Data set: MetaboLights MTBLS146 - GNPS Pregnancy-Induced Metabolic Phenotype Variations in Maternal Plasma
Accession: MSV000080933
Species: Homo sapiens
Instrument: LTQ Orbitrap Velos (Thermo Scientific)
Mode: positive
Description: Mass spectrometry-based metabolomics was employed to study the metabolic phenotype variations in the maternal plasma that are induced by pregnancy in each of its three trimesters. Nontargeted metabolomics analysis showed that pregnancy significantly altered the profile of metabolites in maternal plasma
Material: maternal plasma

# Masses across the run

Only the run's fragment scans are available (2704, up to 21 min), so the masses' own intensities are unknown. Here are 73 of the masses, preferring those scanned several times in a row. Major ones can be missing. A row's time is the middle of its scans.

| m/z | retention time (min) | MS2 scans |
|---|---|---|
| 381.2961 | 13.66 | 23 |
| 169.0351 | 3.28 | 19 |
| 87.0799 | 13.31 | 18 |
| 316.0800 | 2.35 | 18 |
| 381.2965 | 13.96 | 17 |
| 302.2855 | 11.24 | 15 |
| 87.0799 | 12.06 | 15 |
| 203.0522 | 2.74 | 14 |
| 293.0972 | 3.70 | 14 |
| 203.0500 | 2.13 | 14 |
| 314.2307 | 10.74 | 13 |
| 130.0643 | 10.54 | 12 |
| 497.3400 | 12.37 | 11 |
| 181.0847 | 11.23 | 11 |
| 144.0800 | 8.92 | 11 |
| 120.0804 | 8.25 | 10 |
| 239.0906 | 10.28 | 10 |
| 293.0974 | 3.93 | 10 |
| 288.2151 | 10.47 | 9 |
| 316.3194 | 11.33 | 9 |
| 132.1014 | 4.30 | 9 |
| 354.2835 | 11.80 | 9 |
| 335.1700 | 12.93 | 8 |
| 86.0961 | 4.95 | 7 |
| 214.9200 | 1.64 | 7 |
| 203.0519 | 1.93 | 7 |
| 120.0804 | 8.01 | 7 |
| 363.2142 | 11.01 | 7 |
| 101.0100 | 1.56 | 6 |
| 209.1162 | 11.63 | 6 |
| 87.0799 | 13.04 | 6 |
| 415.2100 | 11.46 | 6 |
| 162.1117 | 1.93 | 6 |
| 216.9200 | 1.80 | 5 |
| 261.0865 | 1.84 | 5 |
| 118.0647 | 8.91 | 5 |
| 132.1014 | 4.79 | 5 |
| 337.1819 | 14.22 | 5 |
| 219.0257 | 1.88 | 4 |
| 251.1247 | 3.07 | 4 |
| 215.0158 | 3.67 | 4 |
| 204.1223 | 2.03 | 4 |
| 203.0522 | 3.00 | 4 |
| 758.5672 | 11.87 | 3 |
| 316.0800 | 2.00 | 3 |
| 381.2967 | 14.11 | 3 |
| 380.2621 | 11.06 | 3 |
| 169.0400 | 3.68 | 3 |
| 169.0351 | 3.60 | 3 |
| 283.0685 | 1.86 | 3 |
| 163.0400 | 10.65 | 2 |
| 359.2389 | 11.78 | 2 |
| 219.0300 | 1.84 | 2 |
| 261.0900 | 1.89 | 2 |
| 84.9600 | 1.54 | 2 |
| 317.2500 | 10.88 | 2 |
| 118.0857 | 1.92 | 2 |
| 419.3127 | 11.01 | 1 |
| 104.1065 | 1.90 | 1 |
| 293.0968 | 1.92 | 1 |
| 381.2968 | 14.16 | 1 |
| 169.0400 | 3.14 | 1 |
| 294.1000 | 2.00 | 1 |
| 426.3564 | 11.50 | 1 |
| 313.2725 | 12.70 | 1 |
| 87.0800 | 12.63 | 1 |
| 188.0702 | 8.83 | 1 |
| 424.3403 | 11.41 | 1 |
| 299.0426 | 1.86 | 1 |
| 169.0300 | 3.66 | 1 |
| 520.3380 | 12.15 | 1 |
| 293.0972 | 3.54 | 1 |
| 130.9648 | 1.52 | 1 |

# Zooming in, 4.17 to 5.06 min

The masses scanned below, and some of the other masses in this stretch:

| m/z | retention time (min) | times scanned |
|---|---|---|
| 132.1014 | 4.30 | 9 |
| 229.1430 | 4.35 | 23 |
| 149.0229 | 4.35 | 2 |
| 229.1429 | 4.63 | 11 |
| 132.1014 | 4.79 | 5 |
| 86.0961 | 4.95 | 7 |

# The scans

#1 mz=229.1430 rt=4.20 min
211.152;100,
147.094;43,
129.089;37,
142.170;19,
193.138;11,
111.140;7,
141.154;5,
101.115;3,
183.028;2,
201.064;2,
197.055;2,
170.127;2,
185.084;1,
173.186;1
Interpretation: Ion formula probably C12H21O4+. This scan alone may not settle the call. Some main peaks are unassigned, so the spectrum may be mixed.

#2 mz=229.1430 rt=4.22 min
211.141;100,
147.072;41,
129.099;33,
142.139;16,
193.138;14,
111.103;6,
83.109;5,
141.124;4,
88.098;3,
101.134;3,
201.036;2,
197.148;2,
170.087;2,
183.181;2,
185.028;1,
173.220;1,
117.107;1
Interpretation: Ion formula probably C12H21O4+. This scan alone may not settle the call. Some main peaks are unassigned, so the spectrum may be mixed.

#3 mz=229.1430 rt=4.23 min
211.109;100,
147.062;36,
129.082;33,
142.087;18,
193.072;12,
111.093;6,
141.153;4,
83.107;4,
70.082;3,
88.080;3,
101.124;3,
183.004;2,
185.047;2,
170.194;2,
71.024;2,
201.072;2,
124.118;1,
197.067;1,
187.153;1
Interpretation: Ion formula probably C12H21O4+. This scan alone may not settle the call. Some main peaks are unassigned, so the spectrum may be mixed.

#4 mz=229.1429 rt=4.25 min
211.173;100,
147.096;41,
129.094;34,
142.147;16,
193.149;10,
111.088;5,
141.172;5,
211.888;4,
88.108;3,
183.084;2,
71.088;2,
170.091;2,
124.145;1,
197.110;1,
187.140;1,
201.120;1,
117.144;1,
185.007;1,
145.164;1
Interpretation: Ion formula probably C12H21O4+. This scan alone may not settle the call. Some main peaks are unassigned, so the spectrum may be mixed.

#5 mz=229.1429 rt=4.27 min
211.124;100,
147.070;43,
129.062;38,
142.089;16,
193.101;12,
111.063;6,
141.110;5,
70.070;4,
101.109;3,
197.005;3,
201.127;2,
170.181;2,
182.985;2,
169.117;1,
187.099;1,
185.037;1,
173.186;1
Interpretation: Ion formula probably C12H21O4+. This scan alone may not settle the call. Some main peaks are unassigned, so the spectrum may be mixed.

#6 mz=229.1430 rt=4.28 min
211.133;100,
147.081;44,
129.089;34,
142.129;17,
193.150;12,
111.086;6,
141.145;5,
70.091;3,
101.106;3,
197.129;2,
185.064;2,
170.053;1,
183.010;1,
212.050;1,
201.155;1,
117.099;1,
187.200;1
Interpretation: Ion formula probably C12H21O4+. This scan alone may not settle the call.
Assigned peaks: 147.081 C10H11O+; 211.133 C12H19O3+ loss of H2O

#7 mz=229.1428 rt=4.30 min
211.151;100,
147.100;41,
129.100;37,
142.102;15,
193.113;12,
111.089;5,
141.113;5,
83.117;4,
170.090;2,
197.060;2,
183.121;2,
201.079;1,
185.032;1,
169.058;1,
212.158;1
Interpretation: Ion formula probably C12H21O4+. This scan alone may not settle the call. Some main peaks are unassigned, so the spectrum may be mixed.

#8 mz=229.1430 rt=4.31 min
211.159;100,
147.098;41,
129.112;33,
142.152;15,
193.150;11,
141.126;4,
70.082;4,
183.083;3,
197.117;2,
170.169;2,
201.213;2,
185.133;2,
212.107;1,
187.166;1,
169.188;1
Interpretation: Ion formula probably C12H21O4+. This scan alone may not settle the call. Some main peaks are unassigned, so the spectrum may be mixed.

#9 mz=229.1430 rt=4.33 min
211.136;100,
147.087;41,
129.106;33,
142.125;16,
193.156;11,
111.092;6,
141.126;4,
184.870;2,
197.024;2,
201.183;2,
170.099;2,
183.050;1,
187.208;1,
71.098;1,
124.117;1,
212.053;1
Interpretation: Ion formula probably C12H21O4+. This scan alone may not settle the call. Some main peaks are unassigned, so the spectrum may be mixed.

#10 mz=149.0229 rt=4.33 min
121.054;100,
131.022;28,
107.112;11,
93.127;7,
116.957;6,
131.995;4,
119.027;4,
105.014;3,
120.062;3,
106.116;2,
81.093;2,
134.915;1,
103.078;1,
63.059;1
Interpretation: Ion formula probably C8H5O3+. This scan alone may not settle the call. Some main peaks are unassigned, so the spectrum may be mixed.

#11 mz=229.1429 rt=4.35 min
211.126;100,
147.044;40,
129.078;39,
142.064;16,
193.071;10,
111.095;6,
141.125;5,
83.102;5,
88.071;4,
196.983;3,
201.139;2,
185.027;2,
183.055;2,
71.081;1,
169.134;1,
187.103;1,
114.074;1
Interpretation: Ion formula probably C12H21O4+. This scan alone may not settle the call. Some main peaks are unassigned, so the spectrum may be mixed.

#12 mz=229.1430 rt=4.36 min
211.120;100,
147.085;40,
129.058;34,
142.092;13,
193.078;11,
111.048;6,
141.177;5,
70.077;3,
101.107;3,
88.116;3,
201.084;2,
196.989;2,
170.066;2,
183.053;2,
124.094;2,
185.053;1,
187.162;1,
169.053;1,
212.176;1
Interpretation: Ion formula probably C12H21O4+. This scan alone may not settle the call. Some main peaks are unassigned, so the spectrum may be mixed.

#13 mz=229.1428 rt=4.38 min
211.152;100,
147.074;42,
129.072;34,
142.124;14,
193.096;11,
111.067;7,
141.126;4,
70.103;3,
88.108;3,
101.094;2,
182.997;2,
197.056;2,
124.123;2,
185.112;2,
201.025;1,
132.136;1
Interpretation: The ion is C12H21O4+. This scan alone may not settle the call. Some main peaks are unassigned, so the spectrum may be mixed.

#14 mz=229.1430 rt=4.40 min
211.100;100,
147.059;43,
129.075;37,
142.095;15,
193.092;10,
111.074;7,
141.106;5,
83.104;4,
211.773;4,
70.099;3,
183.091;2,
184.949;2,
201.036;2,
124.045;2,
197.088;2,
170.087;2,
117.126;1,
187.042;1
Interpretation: The ion is C12H21O4+. This scan alone may not settle the call. Some main peaks are unassigned, so the spectrum may be mixed.

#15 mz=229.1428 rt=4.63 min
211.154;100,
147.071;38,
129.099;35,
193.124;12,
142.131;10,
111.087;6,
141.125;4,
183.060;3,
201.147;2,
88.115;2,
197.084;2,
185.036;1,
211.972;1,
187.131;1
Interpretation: Ion formula probably C12H21O4+. This scan alone may not settle the call. Some main peaks are unassigned, so the spectrum may be mixed.

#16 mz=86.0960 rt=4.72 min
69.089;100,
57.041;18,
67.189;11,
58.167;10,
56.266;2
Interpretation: Ion formula probably C5H12N+. This scan alone may not settle the call. Some main peaks are unassigned, so the spectrum may be mixed.

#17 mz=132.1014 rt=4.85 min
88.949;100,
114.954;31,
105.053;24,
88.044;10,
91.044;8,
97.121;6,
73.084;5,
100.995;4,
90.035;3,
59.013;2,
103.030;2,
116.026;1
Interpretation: Ion formula probably C6H14NO2+. This scan alone may not settle the call. Some main peaks are unassigned, so the spectrum may be mixed.

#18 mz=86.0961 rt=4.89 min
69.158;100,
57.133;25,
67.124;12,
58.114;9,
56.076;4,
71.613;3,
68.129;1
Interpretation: Ion formula probably C5H12N+. This scan alone may not settle the call. Some main peaks are unassigned, so the spectrum may be mixed.

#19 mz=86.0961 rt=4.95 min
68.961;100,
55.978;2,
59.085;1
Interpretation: Ion formula probably C5H12N+. Some main peaks are unassigned, so the spectrum may be mixed.

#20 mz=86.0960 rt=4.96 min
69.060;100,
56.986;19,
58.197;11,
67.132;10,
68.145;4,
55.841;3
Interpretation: Ion formula probably C5H12N+. This scan alone may not settle the call. Some main peaks are unassigned, so the spectrum may be mixed.

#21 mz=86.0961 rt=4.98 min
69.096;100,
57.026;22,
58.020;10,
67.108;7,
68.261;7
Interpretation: Ion formula probably C5H12N+. Some main peaks are unassigned, so the spectrum may be mixed.

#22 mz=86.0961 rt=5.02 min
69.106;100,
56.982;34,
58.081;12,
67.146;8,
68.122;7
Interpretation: Ion formula probably C5H12N+. This scan alone may not settle the call. Some main peaks are unassigned, so the spectrum may be mixed.

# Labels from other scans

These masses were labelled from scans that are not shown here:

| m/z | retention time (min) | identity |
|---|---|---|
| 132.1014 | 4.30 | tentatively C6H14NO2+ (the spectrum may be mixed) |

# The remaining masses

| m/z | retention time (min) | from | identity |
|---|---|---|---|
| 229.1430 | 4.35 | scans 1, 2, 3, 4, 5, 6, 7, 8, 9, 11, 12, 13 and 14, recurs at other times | tentatively C12H21O4+ (the spectrum may be mixed) (perhaps background, or a peak's tail) |
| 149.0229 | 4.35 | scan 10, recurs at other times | tentatively C8H5O3+ (the spectrum may be mixed) (perhaps background, or a peak's tail) |
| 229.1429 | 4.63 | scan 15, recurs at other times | tentatively C12H21O4+ (the spectrum may be mixed) (perhaps background, or a peak's tail) |
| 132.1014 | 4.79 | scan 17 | tentatively C6H14NO2+ (the spectrum may be mixed) |
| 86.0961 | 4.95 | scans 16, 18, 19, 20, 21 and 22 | tentatively C5H12N+ (the spectrum may be mixed) |